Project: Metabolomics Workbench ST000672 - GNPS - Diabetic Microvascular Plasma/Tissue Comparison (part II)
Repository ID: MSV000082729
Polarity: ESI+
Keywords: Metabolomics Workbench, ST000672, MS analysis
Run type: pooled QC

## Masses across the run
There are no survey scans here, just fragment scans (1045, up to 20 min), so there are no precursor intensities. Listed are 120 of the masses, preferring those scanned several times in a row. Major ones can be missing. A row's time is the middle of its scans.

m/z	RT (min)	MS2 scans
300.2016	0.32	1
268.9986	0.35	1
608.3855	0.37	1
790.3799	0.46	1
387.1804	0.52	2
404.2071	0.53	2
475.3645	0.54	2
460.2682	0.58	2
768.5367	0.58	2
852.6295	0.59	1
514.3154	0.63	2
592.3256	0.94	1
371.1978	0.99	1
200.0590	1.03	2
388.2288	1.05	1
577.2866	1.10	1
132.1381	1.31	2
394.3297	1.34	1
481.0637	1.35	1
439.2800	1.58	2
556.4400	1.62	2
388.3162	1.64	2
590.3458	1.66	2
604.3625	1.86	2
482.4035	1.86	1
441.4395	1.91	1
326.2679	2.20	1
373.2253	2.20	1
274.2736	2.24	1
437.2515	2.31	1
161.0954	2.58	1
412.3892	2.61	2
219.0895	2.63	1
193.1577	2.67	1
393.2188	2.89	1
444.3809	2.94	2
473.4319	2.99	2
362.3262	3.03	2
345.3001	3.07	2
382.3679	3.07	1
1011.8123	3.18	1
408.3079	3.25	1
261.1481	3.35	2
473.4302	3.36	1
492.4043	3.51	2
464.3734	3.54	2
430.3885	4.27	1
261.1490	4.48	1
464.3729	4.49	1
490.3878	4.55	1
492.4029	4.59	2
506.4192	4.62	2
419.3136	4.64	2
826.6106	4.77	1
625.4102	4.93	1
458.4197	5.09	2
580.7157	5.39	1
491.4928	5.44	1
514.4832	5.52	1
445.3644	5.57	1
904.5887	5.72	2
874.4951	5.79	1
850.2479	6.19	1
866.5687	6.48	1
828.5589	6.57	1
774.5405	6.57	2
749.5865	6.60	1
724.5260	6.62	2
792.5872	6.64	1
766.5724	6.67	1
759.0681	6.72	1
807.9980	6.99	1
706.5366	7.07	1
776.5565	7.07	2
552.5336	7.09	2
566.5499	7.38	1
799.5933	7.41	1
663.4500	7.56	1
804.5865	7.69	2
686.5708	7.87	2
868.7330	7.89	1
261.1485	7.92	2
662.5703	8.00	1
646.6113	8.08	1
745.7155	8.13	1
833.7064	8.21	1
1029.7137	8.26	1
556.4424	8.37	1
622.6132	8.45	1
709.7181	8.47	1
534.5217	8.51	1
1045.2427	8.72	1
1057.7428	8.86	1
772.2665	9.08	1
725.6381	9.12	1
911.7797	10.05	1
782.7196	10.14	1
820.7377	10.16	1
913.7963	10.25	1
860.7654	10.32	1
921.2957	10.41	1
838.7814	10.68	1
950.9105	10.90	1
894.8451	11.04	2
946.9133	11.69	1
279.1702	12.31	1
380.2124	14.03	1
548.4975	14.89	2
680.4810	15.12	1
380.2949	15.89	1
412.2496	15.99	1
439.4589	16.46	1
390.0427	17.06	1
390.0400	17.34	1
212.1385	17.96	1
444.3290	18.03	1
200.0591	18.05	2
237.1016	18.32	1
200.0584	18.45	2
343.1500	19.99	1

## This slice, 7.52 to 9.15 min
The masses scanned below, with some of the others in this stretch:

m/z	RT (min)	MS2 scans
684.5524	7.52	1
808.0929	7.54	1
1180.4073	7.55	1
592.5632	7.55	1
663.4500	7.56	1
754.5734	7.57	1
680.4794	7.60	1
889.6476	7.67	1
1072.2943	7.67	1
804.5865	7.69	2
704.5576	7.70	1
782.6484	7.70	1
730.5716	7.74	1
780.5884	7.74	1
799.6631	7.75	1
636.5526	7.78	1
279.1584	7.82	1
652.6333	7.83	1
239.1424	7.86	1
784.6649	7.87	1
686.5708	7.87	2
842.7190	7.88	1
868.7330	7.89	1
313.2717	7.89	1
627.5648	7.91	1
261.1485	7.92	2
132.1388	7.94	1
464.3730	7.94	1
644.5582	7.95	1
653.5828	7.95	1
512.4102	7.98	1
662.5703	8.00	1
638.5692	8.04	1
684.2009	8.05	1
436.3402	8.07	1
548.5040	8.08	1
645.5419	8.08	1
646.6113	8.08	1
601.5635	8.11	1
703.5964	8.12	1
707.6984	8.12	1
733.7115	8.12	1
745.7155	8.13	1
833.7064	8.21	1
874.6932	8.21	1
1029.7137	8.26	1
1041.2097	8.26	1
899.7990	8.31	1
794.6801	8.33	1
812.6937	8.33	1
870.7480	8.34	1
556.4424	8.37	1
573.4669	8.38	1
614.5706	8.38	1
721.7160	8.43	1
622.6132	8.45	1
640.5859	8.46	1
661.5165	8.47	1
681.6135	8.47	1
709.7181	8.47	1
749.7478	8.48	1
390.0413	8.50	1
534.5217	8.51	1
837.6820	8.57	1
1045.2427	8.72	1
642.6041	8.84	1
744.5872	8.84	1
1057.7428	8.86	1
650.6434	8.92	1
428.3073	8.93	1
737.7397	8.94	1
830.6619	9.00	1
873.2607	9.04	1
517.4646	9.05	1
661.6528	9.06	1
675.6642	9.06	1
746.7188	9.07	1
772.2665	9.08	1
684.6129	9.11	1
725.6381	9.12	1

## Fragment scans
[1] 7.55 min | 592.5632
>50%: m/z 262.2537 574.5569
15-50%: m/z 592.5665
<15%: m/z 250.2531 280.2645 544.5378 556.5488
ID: Tentatively the lipid Cer 38:2;O2 (C38H73NO3, [M+H]+).
Annotated peaks:
- 250.2531 C17H32N+
- 262.2537 C18H32N+
- 280.2645 C18H34NO+
- 556.5488 C38H70NO+
- 574.5569 C38H72NO2+
- 592.5665 precursor

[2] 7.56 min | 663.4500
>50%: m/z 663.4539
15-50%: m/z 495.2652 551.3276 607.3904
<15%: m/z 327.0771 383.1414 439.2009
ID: Level 2: Tris(2,4-di-tert-butylphenyl)phosphate | C42H63O4P | [M+H]+ | CC(C)(C)c1cc(C(C)(C)C)ccc1OP(=O)(Oc1ccc(C(C)(C)C)cc1C(C)(C)C)Oc1ccc(C(C)(C)C)cc1C(C)(C)C. (Organic acids and derivatives > Organic phosphoric acids and derivatives).
Annotated peaks:
- 383.1414 C22H24O4P+
- 439.2009 C26H32O4P+
- 495.2652 C30H40O4P+
- 551.3276 C34H48O4P+
- 607.3904 C38H56O4P+
- 663.4539 precursor

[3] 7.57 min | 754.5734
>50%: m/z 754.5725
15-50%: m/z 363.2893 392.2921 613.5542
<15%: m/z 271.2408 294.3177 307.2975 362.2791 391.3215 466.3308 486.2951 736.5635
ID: Tentatively the lipid PE O-38:4 (C43H80NO7P, [M+H]+).
Annotated peaks:
- 294.3177 C20H40N+
- 307.2975 C21H39O+
- 363.2893 C23H39O3+
- 391.3215 C25H43O3+
- 486.2951 C25H45NO6P+
- 613.5542 C41H73O3+
- 736.5635 C43H79NO6P+
- 754.5725 precursor

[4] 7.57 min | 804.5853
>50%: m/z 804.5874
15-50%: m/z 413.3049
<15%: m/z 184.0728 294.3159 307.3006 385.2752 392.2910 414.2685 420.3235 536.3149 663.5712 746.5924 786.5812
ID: Tentatively the lipid PE O-42:7 (C47H82NO7P, [M+H]+).
Annotated peaks:
- 385.2752 C25H37O3+
- 392.2910 C20H43NO4P+
- 536.3149 C29H47NO6P+
- 663.5712 C45H75O3+
- 786.5812 C47H81NO6P+
- 804.5874 precursor

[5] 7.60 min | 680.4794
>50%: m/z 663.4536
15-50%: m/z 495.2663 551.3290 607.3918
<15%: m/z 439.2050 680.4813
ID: Elutes with scan 2, and the two masses fit one molecule, C42H63O4P, as [M+H]+ there and [M+NH4]+ here. [M+NH4]+ of C42H63O4P; probably Tris(2,4-di-tert-butylphenyl)phosphate, CC(C)(C)c1ccc(OP(=O)(Oc2ccc(C(C)(C)C)cc2C(C)(C)C)Oc2ccc(C(C)(C)C)cc2C(C)(C)C)c(C(C)(C)C)c1 or a near isomer. Class: Organic phosphoric acids and derivatives.
Structure candidates for C42H63O4P [M+NH4]+, most likely first:
- Tris(2,4-di-tert-butylphenyl)phosphate, CC(C)(C)c1ccc(OP(=O)(Oc2ccc(C(C)(C)C)cc2C(C)(C)C)Oc2ccc(C(C)(C)C)cc2C(C)(C)C)c(C(C)(C)C)c1 (37%)
- tris(3,5-ditert-butylphenyl) phosphate, CC(C)(C)c1cc(OP(=O)(Oc2cc(C(C)(C)C)cc(C(C)(C)C)c2)Oc2cc(C(C)(C)C)cc(C(C)(C)C)c2)cc(C(C)(C)C)c1 (4%)
- something else (59%)
Annotated peaks:
- 439.2050 C26H32O4P+
- 495.2663 C30H40O4P+
- 551.3290 C34H48O4P+
- 607.3918 C38H56O4P+
- 663.4536 C42H64O4P+
- 680.4813 precursor

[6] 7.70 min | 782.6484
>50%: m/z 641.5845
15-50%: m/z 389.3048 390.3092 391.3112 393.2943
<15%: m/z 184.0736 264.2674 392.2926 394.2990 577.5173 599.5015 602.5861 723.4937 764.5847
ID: Likely formula C46H87NO8 ([M+H]+, ion C46H88NO8+).
Annotated peaks:
- 389.3048 C25H41O3+
- 391.3112 C24H41NO3+•
- 602.5861 C40H76NO2+
- 641.5845 C43H77O3+

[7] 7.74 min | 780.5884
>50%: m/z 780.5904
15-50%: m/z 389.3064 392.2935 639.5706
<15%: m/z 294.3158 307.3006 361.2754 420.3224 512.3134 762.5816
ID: Tentatively the lipid PE O-40:5 (C45H82NO7P, [M+H]+).
Annotated peaks:
- 389.3064 C25H41O3+
- 512.3134 C27H47NO6P+
- 639.5706 C43H75O3+
- 762.5816 C45H81NO6P+
- 780.5904 precursor

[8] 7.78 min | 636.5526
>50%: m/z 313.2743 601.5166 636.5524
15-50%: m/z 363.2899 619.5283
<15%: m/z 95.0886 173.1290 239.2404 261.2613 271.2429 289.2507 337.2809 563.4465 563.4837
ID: [M+NH4]+ of DG 16:0_20:3, C39H70O5 (rule-based lipid annotation).
Annotated peaks:
- 271.2429 C20H31+
- 289.2507 C20H33O+
- 313.2743 C19H37O3+
- 363.2899 C23H39O3+
- 601.5166 C39H69O4+
- 619.5283 C39H71O5+
- 636.5524 precursor

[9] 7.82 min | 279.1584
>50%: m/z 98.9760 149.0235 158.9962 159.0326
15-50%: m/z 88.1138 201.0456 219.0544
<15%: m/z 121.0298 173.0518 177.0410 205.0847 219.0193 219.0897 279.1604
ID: Reads as calcium adduct ion (CaC10H27N2O4+).

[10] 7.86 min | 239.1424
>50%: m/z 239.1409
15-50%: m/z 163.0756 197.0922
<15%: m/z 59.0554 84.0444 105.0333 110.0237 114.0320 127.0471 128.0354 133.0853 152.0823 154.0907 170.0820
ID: Unassigned.

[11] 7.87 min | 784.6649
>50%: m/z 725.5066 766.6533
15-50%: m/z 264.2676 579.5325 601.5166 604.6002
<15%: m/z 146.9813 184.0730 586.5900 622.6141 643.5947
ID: [M+H]+ of HexCer 40:1;O2, C46H89NO8.
Annotated peaks:
- 264.2676 C18H34N+
- 579.5325 C37H71O4+
- 586.5900 C40H76NO+
- 604.6002 C40H78NO2+
- 622.6141 C40H80NO3+
- 766.6533 C46H88NO7+

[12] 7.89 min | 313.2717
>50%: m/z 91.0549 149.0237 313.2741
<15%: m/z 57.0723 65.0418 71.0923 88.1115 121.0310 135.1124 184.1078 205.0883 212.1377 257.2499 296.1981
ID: Composition C19H37O3+; not identified further. A better scan would help confirm this.

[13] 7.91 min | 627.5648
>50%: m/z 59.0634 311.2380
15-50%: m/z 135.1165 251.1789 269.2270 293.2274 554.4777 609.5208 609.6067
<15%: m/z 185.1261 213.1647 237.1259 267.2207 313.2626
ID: Composition C37H75N2O5+; not identified further. This ion alone may not settle the call.
Annotated peaks:
- 135.1165 C10H15+
- 213.1647 C16H21+
- 251.1789 C19H23+
- 269.2270 C20H29+
- 293.2274 C22H29+
- 311.2380 C22H31O+
- 313.2626 C21H33N2+
- 554.4777 C33H64NO5+

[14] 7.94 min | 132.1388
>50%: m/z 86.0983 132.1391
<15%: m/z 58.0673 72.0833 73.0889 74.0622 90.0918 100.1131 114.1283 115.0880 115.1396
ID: Composition C7H18NO+; not identified further. A better scan would help confirm this. Much of the strong signal is not assigned to this ion.

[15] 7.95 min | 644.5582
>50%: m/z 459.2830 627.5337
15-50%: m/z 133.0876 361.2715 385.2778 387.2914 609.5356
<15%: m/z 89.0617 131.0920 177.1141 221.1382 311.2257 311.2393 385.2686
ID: Tentative composition C41H74NO4+.
Annotated peaks:
- 311.2393 C22H31O+
- 361.2715 C23H37O3+
- 387.2914 C25H39O3+
- 627.5337 C41H71O4+

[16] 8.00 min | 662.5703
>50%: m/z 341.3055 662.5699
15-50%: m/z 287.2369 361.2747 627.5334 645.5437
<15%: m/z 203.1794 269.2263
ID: Lipid: DG 18:0_20:4 (C41H72O5, [M+NH4]+).
Annotated peaks:
- 203.1794 C15H23+
- 269.2263 C20H29+
- 287.2369 C20H31O+
- 341.3055 C21H41O3+
- 361.2747 C23H37O3+
- 627.5334 C41H71O4+
- 645.5437 C41H73O5+
- 662.5699 precursor

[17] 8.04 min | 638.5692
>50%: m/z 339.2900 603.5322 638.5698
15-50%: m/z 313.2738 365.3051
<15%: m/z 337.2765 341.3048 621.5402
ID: diacylglycerol; DG 36:2; C39H72O5; [M+NH4]+. Sum composition; the individual chains are not resolved.
Annotated peaks:
- 313.2738 C19H37O3+
- 339.2900 C21H39O3+
- 341.3048 C21H41O3+
- 365.3051 C23H41O3+
- 603.5322 C39H71O4+
- 638.5698 precursor

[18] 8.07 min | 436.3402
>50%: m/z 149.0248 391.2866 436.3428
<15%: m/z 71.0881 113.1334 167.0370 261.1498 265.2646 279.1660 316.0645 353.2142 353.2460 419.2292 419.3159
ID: Composition C26H46NO4+; not identified further. A better scan would help confirm this.

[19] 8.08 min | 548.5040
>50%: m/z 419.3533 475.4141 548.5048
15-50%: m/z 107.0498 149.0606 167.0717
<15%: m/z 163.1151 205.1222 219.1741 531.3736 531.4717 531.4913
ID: [M+NH4]+ of C35H62O3; probably Irganox 1076, CCCCCCCCCCCCCCCCCCOC(=O)CCc1cc(C(C)(C)C)c(O)c(C(C)(C)C)c1 or a near isomer. Class: Fatty Acyls.
Structure candidates for C35H62O3 [M+NH4]+, most likely first:
- Irganox 1076, CCCCCCCCCCCCCCCCCCOC(=O)CCc1cc(C(C)(C)C)c(O)c(C(C)(C)C)c1 (39%)
- octadecyl 3-(2,3-ditert-butyl-4-hydroxyphenyl)propanoate, CCCCCCCCCCCCCCCCCCOC(=O)CCc1ccc(O)c(C(C)(C)C)c1C(C)(C)C (3%)
- something else (58%)
Annotated peaks:
- 107.0498 C7H7O+
- 149.0606 C9H9O2+
- 205.1222 C13H17O2+
- 419.3533 C27H47O3+
- 475.4141 C31H55O3+
- 548.5048 precursor

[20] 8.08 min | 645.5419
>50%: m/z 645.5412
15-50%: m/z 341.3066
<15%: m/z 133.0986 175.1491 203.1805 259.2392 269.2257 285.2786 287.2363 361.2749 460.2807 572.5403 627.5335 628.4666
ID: Comes out with scan 16, and the two masses fit one molecule, C41H72O5, as [M+NH4]+ there and [M+H]+ here. The ion is then C41H73O5+.
Annotated peaks:
- 175.1491 C13H19+
- 203.1805 C15H23+
- 269.2257 C20H29+
- 285.2786 C18H37O2+
- 287.2363 C20H31O+
- 341.3066 C21H41O3+
- 361.2749 C23H37O3+
- 627.5335 C41H71O4+
- 645.5412 precursor

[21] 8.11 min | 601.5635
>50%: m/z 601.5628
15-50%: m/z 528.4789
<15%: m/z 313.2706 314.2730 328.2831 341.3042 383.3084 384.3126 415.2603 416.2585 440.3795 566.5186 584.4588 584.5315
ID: Ranked ion formulas (unconfirmed): C39H73N2O2+ 0.12.

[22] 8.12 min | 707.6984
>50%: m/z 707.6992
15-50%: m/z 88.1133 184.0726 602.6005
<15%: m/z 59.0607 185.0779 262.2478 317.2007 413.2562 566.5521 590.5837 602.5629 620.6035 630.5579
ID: Low-mass fragments fit 88.1133 C5H14N+, 59.0607 C2H7N2+.

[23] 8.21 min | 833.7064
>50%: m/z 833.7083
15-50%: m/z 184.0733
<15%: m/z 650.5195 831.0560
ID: Likely the lipid PC O-39:1 (C47H94NO7P, [M+NH4]+).
Annotated peaks:
- 184.0733 C5H15NO4P+
- 833.7083 precursor

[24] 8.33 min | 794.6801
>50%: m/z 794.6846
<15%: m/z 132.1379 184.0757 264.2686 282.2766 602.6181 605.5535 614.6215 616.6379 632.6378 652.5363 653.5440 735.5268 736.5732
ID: Likely formula C48H93NO8 ([M+H-H2O]+, ion C48H92NO7+).
Annotated peaks:
- 132.1379 C7H18NO+
- 184.0757 C12H10NO+
- 264.2686 C18H34N+
- 605.5535 C39H73O4+
- 614.6215 C42H80NO+
- 616.6379 C42H82NO+
- 632.6378 C42H82NO2+
- 794.6846 precursor

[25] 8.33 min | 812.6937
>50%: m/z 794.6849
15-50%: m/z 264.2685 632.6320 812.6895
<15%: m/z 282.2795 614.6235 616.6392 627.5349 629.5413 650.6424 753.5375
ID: Comes out with scan 24, and the two masses fit one molecule, C48H93NO8, as [M+H-H2O]+ there and [M+H]+ here. That would make the ion C48H94NO8+.
Annotated peaks:
- 264.2685 C18H34N+
- 614.6235 C42H80NO+
- 632.6320 C42H82NO2+
- 650.6424 C42H84NO3+
- 794.6849 C48H92NO7+
- 812.6895 precursor

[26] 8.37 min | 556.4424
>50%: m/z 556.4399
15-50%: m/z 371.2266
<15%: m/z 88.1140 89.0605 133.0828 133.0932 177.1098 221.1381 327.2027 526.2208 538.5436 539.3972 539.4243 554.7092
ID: Tentative composition C28H62NO9+. This spectrum alone may not be enough to confirm it.
Structure candidates for C28H58O9 [M+NH4]+, most likely first:
- Octaethylene glycol monododecyl ether, CCCCCCCCCCCCOCCOCCOCCOCCOCCOCCOCCOCCO (39%)
- something else (61%)
Annotated peaks:
- 89.0605 C4H9O2+
- 221.1381 C10H21O5+
- 327.2027 C14H31O8+
- 371.2266 C16H35O9+
- 556.4399 precursor

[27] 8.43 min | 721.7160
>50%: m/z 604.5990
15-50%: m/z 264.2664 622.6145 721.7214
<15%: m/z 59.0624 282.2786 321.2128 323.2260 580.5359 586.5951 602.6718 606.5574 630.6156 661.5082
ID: Ranked ion formulas (unconfirmed): C46H93N2O3+ 0.18.

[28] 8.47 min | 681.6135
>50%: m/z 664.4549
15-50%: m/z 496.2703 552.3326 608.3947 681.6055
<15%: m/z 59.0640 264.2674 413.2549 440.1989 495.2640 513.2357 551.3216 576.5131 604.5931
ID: Composition C41H81N2O5+; not identified further. This ion alone may not settle the call. Much of the strong signal is not assigned to this ion.

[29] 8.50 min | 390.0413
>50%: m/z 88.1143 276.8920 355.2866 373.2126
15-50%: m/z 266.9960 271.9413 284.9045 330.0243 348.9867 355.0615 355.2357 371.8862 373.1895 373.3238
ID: Unassigned.

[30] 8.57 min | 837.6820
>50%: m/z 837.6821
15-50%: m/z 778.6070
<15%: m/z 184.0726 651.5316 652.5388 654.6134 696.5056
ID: Likely formula C47H95N2O6P ([M+Na]+, ion C47H95N2NaO6P+).
Annotated peaks:
- 778.6070 C44H86NNaO6P+
- 837.6821 precursor

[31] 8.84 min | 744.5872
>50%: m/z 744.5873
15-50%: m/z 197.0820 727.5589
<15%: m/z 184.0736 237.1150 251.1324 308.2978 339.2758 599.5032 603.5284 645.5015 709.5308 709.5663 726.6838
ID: Tentative composition C42H83NO7P+. Class: Glycerophospholipids. A better scan would help confirm this.
Annotated peaks:
- 184.0736 C5H15NO4P+
- 197.0820 C10H13O4+
- 237.1150 C16H15NO+•
- 251.1324 C17H17NO+•
- 599.5032 C39H67O4+
- 645.5015 C40H70O4P+
- 727.5589 C42H80O7P+
- 744.5873 precursor

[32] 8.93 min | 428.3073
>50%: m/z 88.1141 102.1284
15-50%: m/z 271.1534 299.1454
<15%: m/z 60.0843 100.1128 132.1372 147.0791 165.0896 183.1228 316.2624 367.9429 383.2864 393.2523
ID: Low-mass fragments fit 102.1284 C6H16N+, 100.1128 C6H14N+.

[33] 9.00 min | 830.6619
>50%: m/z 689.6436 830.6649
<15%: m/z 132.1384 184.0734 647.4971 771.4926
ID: [M+H]+ of PE 42:1, C47H92NO8P (rule-based lipid annotation). Sum composition; the individual chains are not resolved.
Annotated peaks:
- 132.1384 C7H18NO+
- 689.6436 C45H85O4+
- 830.6649 precursor

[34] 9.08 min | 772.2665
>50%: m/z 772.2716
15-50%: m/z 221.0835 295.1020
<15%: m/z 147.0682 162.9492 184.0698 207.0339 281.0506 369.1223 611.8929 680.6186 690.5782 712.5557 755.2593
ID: Reads as siloxane background ion.

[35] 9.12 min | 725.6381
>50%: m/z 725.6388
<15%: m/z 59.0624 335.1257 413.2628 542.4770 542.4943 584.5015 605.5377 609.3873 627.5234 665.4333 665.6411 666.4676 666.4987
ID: Composition C43H85N2O6+; not identified further. This ion alone may not settle the call.

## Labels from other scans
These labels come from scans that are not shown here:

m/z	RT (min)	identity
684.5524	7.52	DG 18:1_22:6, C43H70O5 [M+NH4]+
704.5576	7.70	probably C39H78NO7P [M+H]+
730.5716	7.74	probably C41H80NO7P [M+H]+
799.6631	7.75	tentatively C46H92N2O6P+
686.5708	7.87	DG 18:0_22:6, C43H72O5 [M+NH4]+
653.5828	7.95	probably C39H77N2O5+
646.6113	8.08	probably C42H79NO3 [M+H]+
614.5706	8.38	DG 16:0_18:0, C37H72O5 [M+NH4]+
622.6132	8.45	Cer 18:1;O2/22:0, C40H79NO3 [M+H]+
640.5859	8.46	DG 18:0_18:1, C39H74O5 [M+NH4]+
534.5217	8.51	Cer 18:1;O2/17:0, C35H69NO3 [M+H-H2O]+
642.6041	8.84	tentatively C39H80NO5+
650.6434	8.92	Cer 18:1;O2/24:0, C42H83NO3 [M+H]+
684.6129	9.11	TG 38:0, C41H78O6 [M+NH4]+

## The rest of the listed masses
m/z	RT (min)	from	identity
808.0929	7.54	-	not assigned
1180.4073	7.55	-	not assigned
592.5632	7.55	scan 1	tentatively Cer 38:2;O2, C38H73NO3 [M+H]+
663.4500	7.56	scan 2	putatively Tris(2,4-di-tert-butylphenyl)phosphate, C42H63O4P [M+H]+, usually a lab contaminant
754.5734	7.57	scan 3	tentatively PE O-38:4, C43H80NO7P [M+H]+
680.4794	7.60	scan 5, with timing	probably [M+NH4]+ of the molecule that gives 663.4500 (putatively Tris(2,4-di-tert-butylphenyl)phosphate), usually a lab contaminant
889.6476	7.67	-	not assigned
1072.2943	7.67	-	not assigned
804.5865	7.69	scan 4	tentatively PE O-42:7, C47H82NO7P [M+H]+
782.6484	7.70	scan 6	probably C46H87NO8 [M+H]+
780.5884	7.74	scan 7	tentatively PE O-40:5, C45H82NO7P [M+H]+
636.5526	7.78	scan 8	DG 16:0_20:3, C39H70O5 [M+NH4]+
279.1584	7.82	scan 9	probably a calcium adduct ion
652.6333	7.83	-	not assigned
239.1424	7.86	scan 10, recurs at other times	not assigned (perhaps background, or a peak's tail)
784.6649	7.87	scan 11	HexCer 40:1;O2, C46H89NO8 [M+H]+
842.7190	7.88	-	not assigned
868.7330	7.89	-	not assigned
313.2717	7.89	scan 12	probably C19H37O3+
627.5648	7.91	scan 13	probably C37H75N2O5+
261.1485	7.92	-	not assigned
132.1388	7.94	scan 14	probably C7H18NO+ (the spectrum may be mixed)
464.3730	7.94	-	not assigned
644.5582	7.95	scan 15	tentatively C41H74NO4+
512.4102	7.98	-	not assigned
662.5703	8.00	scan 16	DG 18:0_20:4, C41H72O5 [M+NH4]+
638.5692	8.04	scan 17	DG 36:2, C39H72O5 [M+NH4]+
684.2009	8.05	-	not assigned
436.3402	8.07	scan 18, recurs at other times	probably C26H46NO4+ (perhaps background, or a peak's tail)
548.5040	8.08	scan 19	likely Irganox 1076 or an isomer, C35H62O3 [M+NH4]+, usually a lab contaminant
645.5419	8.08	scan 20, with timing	probably [M+H]+ of the molecule that gives 662.5703 (DG 18:0_20:4)
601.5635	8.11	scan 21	not assigned
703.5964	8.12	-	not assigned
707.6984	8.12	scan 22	not assigned
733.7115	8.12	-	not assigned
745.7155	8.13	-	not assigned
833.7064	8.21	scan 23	likely PC O-39:1, C47H94NO7P [M+NH4]+
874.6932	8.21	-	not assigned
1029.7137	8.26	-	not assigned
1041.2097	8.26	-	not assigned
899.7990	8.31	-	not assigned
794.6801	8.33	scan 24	probably C48H93NO8 [M+H-H2O]+
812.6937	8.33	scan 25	C48H94NO8+
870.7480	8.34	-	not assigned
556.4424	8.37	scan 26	tentatively C28H62NO9+
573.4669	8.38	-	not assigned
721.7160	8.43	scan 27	not assigned
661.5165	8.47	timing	probably [M+K]+ of the molecule that gives 640.5859 (DG 18:0_18:1)
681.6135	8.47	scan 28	probably C41H81N2O5+ (the spectrum may be mixed)
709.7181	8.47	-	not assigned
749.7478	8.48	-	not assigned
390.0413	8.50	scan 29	not assigned
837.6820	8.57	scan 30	probably C47H95N2O6P [M+Na]+
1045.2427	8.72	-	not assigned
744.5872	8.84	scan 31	tentatively C42H83NO7P+
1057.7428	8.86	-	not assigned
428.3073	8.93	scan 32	not assigned
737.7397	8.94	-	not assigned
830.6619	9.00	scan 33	PE 42:1, C47H92NO8P [M+H]+
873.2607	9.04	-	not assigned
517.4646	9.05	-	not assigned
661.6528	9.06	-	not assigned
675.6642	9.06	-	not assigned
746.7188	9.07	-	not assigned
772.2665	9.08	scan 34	probably a siloxane background ion
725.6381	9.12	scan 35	probably C43H85N2O6+

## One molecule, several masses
- At 7.56 min, 2 masses probably come from one molecule, putatively Tris(2,4-di-tert-butylphenyl)phosphate (C42H63O4P), usually a lab contaminant: 663.4500 [M+H]+ and 680.4794 [M+NH4]+.
- At 8.00 min, 2 masses probably come from one molecule, DG 18:0_20:4 (C41H72O5): 662.5703 [M+NH4]+ and 645.5419 [M+H]+.
- At 8.46 min, 2 masses probably come from one molecule, DG 18:0_18:1 (C39H74O5): 640.5859 [M+NH4]+ and 661.5165 [M+K]+.